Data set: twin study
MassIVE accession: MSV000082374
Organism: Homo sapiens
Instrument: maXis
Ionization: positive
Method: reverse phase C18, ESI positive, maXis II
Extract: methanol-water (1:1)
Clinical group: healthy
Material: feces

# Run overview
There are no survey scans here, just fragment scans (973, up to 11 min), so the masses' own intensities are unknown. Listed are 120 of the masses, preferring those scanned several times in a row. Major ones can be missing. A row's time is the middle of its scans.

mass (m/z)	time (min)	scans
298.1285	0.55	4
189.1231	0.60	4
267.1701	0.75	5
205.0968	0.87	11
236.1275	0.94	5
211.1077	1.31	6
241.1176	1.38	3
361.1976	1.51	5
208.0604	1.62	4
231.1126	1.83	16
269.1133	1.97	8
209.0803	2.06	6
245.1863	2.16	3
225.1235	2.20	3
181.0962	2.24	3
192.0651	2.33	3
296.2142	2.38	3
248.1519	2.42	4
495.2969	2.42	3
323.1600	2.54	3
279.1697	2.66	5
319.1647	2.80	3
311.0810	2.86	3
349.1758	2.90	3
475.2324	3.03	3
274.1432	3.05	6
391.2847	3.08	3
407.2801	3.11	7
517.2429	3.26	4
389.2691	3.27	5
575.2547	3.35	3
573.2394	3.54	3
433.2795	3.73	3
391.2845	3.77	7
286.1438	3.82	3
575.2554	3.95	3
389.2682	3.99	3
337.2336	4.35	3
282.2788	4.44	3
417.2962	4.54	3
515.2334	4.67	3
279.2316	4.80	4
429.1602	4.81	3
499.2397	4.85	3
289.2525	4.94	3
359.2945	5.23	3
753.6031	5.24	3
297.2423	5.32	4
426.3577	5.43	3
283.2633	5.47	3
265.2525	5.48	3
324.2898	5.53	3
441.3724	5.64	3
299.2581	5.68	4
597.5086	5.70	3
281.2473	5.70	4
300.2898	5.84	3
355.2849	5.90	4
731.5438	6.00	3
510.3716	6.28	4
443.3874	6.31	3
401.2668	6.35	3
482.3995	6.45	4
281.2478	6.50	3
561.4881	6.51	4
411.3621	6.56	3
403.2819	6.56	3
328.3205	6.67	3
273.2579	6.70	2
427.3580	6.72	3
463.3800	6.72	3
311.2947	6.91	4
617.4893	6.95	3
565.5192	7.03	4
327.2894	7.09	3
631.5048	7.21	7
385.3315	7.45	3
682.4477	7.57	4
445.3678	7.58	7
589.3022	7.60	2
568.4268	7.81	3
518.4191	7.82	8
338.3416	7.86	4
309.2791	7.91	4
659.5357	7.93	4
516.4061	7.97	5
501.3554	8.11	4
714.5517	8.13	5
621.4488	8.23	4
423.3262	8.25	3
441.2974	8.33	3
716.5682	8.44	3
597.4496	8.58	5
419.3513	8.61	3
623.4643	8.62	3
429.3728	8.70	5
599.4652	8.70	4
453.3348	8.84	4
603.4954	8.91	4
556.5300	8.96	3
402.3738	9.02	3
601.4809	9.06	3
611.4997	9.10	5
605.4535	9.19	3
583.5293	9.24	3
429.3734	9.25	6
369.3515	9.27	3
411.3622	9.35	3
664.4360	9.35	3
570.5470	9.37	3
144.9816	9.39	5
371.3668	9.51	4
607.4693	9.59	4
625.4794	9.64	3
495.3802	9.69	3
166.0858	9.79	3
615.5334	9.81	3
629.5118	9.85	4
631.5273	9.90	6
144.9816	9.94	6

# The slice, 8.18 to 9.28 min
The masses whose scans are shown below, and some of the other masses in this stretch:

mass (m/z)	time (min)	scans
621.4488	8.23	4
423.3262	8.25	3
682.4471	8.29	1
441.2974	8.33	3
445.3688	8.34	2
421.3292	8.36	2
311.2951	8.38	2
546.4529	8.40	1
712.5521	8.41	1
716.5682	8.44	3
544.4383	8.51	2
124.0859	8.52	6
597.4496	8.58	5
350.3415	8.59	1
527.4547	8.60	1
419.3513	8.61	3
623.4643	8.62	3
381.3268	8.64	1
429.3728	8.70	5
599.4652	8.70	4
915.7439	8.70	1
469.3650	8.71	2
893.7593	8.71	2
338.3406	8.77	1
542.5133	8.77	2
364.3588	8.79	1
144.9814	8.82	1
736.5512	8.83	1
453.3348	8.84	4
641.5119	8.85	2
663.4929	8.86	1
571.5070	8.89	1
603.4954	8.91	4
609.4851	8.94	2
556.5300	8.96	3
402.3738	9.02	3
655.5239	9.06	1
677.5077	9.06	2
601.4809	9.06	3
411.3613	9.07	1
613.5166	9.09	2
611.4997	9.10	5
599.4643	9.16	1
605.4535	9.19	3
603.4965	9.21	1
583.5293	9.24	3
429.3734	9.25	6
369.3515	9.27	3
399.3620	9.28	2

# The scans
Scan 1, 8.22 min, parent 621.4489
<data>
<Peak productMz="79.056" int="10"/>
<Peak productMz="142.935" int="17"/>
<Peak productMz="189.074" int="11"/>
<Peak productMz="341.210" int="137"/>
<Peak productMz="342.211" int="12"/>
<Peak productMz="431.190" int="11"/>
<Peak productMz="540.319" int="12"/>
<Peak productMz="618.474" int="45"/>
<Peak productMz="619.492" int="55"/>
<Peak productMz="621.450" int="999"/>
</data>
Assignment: No annotation.

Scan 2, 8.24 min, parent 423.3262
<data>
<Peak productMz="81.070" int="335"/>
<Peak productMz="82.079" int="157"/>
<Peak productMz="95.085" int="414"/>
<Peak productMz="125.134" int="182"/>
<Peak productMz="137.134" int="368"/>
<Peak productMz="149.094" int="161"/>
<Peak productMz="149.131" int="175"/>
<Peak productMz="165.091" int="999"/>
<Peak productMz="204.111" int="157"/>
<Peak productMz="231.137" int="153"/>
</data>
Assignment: Ion formula probably C29H43O2+. (p = 0.84). Class: Prenol lipids.
Peak assignments: 231.137 = C15H19O2+ (C14H24 lost); 165.091 = C10H13O2+; 149.131 = C11H17+; 95.085 = C7H11+; 81.070 = C6H9+

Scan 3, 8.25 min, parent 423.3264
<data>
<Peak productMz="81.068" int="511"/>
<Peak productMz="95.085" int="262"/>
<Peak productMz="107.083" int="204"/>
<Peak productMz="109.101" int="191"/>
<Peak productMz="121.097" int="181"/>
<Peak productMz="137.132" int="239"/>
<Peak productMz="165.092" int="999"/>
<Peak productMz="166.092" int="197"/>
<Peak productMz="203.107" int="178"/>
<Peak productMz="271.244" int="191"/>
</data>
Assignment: Ion formula probably C29H43O2+.

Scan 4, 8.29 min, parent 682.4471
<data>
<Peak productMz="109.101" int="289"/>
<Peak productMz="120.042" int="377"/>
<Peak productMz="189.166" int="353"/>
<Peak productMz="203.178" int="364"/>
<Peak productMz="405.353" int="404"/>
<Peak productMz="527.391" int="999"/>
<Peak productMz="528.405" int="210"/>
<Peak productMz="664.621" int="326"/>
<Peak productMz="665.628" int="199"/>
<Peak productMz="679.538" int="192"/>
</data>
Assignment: Low-mass fragments fit 109.101 C8H13+.

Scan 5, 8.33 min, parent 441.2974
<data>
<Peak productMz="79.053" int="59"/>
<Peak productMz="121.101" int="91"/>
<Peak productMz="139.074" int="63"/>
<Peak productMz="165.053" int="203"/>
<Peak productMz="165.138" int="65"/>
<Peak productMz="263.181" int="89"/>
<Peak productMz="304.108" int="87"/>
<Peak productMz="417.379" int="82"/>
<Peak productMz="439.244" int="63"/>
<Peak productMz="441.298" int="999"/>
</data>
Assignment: Ion formula probably C26H42NaO4+.

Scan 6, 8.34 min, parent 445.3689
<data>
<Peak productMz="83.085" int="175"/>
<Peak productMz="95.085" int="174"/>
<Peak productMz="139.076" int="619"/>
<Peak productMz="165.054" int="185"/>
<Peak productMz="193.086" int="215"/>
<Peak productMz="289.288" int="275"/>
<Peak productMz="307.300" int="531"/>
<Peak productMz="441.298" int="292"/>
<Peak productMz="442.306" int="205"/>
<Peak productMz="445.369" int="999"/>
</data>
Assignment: Low-mass fragments fit 95.085 C7H11+, 83.085 C6H11+.

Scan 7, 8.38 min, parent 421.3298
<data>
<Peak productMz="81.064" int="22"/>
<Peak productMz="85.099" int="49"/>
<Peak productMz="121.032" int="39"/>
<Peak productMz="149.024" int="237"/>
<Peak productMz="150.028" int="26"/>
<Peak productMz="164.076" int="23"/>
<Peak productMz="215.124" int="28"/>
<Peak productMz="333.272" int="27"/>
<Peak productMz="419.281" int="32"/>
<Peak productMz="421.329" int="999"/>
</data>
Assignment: Ion formula probably C24H46NaO4+. This ion alone may not settle the call.

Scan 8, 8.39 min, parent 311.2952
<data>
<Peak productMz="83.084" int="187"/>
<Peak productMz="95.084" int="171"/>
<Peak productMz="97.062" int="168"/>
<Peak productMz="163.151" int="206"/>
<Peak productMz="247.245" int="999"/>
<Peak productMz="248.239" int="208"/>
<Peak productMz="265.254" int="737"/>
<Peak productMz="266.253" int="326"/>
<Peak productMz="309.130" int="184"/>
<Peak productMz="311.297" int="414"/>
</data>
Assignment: Ion formula probably C20H39O2+. Some main peaks are unassigned, so the spectrum may be mixed.

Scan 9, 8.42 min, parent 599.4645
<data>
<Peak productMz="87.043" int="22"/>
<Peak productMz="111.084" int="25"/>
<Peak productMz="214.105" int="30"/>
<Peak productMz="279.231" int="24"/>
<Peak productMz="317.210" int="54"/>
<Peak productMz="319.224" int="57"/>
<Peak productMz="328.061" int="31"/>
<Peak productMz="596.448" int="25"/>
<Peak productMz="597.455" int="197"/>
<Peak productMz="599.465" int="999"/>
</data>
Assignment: No confident match or formula.

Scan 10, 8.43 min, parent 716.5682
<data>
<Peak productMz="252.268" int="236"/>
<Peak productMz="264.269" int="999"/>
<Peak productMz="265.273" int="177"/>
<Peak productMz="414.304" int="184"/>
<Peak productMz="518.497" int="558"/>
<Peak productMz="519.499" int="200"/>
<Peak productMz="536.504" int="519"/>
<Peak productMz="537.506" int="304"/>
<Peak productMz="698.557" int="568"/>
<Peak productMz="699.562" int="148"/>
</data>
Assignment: Composition C40H78NO9+; not identified further. This scan alone may not settle the call.

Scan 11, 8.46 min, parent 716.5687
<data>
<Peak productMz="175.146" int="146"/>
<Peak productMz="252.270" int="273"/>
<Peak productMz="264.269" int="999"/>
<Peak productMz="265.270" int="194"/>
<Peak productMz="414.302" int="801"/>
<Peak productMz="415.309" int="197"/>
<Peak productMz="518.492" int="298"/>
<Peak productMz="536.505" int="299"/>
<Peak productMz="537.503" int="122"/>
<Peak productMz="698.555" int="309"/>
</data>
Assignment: Composition C40H78NO9+; not identified further. This scan alone may not settle the call.

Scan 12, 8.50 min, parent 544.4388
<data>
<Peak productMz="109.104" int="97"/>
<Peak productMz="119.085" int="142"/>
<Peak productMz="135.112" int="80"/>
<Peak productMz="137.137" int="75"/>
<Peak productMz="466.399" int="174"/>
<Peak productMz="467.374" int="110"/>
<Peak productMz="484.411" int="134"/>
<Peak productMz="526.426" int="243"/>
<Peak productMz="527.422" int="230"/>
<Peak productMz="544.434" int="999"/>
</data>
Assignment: Losses from the precursor: H2O to 526.426. Low-mass fragments fit 135.112 C5H15N2O2+, 119.085 C9H11+.

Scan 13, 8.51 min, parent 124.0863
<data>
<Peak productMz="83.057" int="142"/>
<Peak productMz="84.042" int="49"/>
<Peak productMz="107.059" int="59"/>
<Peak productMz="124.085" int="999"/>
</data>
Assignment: Composition C6H10N3+; not identified further. This scan alone may not settle the call.

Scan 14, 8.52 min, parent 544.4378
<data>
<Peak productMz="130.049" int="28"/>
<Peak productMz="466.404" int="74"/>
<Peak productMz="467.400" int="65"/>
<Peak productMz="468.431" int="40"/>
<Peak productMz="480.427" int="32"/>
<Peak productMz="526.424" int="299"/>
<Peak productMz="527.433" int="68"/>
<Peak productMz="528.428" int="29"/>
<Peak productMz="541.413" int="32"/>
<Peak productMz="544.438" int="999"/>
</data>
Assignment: Losses from the precursor: H2O to 526.424. Low-mass fragments fit 130.049 C5H8NO3+.

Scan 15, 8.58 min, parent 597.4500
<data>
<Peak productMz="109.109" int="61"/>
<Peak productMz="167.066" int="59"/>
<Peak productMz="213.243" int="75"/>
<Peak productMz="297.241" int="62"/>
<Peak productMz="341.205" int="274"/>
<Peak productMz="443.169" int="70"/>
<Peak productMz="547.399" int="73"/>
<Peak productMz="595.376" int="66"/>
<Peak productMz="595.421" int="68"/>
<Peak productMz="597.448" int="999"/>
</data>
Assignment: No confident match or formula.

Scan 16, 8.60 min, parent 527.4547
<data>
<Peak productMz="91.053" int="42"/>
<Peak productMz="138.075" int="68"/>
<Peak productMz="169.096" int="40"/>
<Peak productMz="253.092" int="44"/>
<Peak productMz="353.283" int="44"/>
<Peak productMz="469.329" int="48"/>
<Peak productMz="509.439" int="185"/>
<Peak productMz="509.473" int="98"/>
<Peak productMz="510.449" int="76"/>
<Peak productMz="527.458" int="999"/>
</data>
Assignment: Low-mass fragments fit 169.096 C8H13N2O2+, 91.053 C7H7+. Often a marker: 91.053 (benzyl or tropylium); isomers are possible.

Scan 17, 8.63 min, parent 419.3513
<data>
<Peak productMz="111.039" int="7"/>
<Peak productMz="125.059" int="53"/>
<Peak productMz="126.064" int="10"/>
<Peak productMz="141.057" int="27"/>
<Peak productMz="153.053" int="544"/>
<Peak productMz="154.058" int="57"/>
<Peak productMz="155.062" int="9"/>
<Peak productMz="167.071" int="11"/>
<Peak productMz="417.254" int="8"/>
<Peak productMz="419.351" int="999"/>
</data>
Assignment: Ion formula probably C27H47O3+. This scan alone may not settle the call. (p = 0.81).
Peak assignments: 419.351 = C27H47O3+ precursor; 153.053 = C8H9O3+; 125.059 = C7H9O2+

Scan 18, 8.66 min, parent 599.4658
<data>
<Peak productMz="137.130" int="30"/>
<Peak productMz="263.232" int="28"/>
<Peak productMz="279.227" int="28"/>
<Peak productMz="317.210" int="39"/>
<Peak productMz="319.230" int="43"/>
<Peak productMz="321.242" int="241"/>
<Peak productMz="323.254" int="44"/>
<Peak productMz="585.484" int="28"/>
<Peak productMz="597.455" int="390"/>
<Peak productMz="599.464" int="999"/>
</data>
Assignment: Ion formula probably C38H63O5+. This scan alone may not settle the call.

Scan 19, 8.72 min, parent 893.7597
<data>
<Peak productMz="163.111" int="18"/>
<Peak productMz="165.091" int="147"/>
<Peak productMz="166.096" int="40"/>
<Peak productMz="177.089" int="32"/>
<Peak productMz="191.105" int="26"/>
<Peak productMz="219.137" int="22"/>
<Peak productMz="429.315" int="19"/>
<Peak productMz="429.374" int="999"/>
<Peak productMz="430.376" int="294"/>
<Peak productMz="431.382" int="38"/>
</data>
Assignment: Ion formula probably C58H101O6+. This scan alone may not settle the call.

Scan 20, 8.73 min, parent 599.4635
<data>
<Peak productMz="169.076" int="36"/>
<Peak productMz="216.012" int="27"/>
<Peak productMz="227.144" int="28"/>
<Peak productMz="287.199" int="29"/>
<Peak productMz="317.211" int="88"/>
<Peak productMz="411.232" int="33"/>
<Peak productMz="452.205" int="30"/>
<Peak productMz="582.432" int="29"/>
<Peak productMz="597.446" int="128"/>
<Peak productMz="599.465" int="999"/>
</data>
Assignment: Low-mass fragments fit 169.076 C11H9N2+.

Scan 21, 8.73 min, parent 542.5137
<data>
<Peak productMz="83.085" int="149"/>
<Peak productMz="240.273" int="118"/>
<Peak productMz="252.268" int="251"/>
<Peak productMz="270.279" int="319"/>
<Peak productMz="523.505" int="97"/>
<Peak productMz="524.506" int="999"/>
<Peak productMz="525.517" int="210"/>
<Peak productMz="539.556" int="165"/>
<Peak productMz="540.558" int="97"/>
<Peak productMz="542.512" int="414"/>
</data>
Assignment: Composition C33H68NO4+; not identified further.

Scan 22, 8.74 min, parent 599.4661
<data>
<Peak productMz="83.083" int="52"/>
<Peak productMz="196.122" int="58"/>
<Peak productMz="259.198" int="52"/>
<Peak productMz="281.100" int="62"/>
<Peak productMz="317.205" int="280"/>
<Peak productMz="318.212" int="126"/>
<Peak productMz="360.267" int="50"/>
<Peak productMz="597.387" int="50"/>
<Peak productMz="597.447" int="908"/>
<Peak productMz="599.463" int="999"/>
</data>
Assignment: Ion formula probably C38H63O5+. This scan alone may not settle the call.

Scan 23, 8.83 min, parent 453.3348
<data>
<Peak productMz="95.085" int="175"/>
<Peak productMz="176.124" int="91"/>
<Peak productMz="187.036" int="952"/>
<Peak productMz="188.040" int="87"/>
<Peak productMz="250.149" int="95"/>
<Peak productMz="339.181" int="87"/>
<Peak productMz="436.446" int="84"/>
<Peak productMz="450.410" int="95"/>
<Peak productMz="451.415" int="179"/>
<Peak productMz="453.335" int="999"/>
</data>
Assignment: Ion formula probably C30H45O3+. This scan alone may not settle the call.

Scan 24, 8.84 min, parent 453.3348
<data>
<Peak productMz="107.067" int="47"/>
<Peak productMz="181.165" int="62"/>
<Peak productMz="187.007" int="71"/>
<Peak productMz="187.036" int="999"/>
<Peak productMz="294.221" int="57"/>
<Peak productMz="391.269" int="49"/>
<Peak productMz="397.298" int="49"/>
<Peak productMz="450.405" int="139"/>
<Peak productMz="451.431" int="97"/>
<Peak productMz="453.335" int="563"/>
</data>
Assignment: Ion formula probably C30H45O3+. This scan alone may not settle the call. Some main peaks are unassigned, so the spectrum may be mixed.

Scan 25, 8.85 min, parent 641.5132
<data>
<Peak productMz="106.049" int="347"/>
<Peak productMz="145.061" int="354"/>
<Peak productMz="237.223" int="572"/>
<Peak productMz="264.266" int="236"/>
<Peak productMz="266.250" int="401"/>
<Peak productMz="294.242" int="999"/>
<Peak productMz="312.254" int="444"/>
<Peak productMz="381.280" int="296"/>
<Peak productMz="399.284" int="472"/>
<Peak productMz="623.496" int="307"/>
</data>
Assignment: Likely formula C36H68N2O7 ([M+H]+, ion C36H69N2O7+). (p = 0.94). Class: Carboxylic acids and derivatives.
Candidates for C36H68N2O7 [M+H]+, with the chance of each: Topostin D (D640), CCCCCCCCCCCCCC(CC(=O)NCC(=O)NC(CO)C(=O)O)OC(=O)CCCCCCCCCCCC(C)C, p=21%; CC(C)CCCCCCCCCCCC(=O)OC(CCCCCCCCCCC(C)C)CC(=O)NCC(=O)NC(CO)C(=O)O, p=20%; NAGlySer 15:0/16:0, CCCCCCCCCCCCCCC(=O)OC(CCCCCCCC)CCCCCCC(=O)NCC(=O)NC(CO)C(=O)O, p=13%; other, p=46%
Peak assignments: 623.496 = C36H67N2O6+ (H2O lost); 399.284 = C21H39N2O5+; 312.254 = C21H32N2+•; 294.242 = C18H32NO2+; 145.061 = C5H9N2O3+; 106.049 = C3H8NO3+

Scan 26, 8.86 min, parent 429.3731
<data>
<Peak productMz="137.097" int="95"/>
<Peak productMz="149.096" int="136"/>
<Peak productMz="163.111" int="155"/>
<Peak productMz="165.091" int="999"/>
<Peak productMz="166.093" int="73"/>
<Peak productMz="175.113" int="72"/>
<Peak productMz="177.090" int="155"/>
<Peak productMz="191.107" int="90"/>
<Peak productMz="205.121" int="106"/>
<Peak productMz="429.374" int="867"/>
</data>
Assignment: Tentative formulas, best first: C29H49O2+, score 0.96. Under C29H49O2+: assigned ions: 205.121 C13H17O2+, 191.107 C12H15O2+, 177.090 C11H13O2+, 165.091 C10H13O2+, 163.111 C11H15O+, 149.096 C10H13O+.

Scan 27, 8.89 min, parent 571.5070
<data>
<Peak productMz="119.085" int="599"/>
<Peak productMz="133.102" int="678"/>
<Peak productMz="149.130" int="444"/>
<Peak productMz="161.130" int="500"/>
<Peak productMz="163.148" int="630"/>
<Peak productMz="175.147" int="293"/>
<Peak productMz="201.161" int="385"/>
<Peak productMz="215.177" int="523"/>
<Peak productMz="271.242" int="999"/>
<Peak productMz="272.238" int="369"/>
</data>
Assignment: Low-mass fragments fit 119.085 C9H11+.

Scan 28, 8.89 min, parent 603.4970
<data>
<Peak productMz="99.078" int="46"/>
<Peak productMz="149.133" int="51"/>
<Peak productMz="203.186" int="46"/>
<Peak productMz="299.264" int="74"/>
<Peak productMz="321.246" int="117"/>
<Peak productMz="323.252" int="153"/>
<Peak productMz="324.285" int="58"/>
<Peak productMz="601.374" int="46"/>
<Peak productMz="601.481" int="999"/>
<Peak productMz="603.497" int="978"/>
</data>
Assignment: Ion formula probably C38H67O5+.

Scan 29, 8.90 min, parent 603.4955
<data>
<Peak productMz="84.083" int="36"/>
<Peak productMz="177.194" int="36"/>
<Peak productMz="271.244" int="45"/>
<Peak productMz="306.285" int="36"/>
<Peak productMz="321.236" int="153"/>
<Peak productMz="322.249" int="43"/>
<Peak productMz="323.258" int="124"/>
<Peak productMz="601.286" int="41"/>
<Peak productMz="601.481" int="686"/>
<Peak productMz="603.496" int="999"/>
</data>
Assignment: Ion formula probably C38H67O5+. This scan alone may not settle the call.

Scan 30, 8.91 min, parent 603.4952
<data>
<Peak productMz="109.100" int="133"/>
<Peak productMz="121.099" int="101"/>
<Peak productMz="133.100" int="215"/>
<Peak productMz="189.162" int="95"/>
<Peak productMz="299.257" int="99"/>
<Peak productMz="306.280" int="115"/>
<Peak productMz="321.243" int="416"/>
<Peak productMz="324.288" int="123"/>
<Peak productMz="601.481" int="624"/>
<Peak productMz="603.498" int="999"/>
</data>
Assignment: Ion formula probably C38H67O5+. This scan alone may not settle the call.

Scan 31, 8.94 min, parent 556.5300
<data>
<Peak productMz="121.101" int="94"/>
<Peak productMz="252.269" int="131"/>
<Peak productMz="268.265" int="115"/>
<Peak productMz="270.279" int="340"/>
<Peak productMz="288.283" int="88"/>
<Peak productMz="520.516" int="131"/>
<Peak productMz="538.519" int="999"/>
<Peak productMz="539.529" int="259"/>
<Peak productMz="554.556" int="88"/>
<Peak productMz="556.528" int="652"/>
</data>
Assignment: Tentatively the lipid Cer 34:0;O3 (C34H69NO4, [M+H]+). This scan alone may not settle the call. (p = 0.54).
Peak assignments: 556.528 = C34H70NO4+ precursor; 538.519 = C34H68NO3+ (H2O lost); 121.101 = C9H13+

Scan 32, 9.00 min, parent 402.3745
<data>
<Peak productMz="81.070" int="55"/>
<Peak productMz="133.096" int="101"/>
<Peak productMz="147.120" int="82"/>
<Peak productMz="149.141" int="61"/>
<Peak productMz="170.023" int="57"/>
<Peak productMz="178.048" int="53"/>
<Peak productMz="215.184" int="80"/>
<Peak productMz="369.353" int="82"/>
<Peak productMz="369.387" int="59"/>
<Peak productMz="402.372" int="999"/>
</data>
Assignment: Ion formula probably C27H48NO+. This scan alone may not settle the call.

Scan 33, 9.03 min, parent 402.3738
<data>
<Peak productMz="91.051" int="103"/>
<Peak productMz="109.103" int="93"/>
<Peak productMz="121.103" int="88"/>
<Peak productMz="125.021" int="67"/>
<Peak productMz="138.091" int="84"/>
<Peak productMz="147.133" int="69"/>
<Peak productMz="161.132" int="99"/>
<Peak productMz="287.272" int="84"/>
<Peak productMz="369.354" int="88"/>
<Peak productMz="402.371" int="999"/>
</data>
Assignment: Composition C27H48NO+; not identified further. This scan alone may not settle the call.

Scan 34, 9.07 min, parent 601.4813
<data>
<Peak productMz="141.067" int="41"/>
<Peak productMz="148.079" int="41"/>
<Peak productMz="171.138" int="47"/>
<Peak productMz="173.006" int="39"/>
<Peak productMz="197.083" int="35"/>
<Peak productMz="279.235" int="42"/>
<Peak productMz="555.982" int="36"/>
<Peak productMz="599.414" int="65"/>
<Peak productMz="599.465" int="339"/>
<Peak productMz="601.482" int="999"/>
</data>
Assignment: Ion formula probably C38H65O5+.

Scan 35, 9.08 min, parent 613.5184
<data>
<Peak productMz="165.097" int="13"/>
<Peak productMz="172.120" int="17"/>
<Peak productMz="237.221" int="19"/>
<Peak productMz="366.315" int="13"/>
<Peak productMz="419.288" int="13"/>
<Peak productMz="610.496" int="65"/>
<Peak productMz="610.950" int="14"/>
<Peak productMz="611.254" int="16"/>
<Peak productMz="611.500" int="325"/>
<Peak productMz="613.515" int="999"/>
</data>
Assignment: Ion formula probably C40H69O4+.

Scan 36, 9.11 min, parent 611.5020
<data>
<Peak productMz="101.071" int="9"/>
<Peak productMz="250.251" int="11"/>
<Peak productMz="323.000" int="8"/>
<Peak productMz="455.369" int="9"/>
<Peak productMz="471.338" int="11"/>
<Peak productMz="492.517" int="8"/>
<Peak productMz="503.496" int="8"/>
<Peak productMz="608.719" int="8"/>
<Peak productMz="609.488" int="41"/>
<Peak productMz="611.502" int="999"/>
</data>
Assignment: Low-mass fragments fit 101.071 C4H9N2O+.

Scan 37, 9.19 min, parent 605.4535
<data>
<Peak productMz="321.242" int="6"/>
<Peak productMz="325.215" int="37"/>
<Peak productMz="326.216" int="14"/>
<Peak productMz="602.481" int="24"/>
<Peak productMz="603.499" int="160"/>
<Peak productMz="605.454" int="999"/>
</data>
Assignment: Ion formula probably C40H61O4+. This scan alone may not settle the call.

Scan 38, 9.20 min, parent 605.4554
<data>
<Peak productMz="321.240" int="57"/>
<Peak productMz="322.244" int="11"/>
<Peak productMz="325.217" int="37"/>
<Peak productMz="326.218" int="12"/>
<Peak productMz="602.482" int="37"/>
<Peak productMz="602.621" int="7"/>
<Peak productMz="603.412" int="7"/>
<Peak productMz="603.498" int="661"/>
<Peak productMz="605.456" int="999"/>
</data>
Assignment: Ion formula probably C40H61O4+. This scan alone may not settle the call.

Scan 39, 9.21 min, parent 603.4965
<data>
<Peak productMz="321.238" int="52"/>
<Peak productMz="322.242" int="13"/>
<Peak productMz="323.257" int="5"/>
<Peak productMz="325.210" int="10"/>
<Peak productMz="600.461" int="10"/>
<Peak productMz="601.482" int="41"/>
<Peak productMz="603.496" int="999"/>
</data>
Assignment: Ion formula probably C38H67O5+. This scan alone may not settle the call.

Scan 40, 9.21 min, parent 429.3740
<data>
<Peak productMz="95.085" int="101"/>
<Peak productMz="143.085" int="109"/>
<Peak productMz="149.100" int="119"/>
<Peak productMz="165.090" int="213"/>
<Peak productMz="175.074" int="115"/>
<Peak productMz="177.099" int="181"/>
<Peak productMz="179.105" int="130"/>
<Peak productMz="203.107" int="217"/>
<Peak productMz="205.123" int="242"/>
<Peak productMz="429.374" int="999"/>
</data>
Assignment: Low-mass fragments fit 143.085 C11H11+, 95.085 C7H11+.

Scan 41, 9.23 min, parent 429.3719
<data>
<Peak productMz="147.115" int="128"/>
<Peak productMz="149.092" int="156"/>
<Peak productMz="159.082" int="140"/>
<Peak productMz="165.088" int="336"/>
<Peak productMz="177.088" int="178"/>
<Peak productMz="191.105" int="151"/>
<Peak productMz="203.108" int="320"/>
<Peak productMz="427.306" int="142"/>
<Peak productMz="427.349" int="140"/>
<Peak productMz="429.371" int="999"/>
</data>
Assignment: Composition C29H49O2+; not identified further. This scan alone may not settle the call.

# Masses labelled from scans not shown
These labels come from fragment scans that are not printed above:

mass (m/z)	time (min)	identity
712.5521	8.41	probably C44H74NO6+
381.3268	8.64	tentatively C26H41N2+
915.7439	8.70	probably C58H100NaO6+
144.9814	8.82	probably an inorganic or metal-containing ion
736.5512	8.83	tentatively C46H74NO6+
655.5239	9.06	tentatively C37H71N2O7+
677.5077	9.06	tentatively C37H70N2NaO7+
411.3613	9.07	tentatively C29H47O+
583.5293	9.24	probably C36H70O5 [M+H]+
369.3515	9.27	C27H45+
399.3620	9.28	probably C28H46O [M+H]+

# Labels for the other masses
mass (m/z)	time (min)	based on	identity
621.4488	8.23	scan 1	unlabelled
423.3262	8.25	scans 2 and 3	tentatively C29H43O2+
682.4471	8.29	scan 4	unlabelled
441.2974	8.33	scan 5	tentatively C26H42NaO4+
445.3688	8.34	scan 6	unlabelled
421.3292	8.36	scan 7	tentatively C24H46NaO4+
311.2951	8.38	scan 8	tentatively C20H39O2+ (the spectrum may be mixed)
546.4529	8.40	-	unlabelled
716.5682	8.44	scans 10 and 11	probably C40H78NO9+
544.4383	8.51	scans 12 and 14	unlabelled
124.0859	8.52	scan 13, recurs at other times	probably C6H10N3+ (perhaps background, or a peak's tail)
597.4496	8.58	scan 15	unlabelled
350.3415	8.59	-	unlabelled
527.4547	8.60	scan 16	unlabelled
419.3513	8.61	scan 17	tentatively C27H47O3+
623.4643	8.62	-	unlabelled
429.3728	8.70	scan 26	unlabelled
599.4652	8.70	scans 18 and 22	tentatively C38H63O5+
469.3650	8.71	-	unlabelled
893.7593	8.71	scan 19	tentatively C58H101O6+
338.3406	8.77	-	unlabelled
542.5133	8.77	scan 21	probably C33H68NO4+
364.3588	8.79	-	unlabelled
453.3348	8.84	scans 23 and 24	tentatively C30H45O3+
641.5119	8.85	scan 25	probably C36H68N2O7 [M+H]+
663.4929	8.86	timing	probably [M+Na]+ of the molecule that gives 641.5119 (C36H68N2O7)
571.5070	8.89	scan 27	unlabelled
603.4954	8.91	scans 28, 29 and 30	tentatively C38H67O5+
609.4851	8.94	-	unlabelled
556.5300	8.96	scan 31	tentatively Cer 34:0;O3, C34H69NO4 [M+H]+
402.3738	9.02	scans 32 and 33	tentatively C27H48NO+
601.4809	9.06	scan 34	tentatively C38H65O5+
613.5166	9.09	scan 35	tentatively C40H69O4+
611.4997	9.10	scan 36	unlabelled
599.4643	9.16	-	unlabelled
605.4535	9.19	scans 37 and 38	tentatively C40H61O4+
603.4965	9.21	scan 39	tentatively C38H67O5+
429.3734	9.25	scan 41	probably C29H49O2+

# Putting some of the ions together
- At 8.85 min, 2 masses probably come from one molecule, C36H68N2O7: 641.5119 [M+H]+ and 663.4929 [M+Na]+.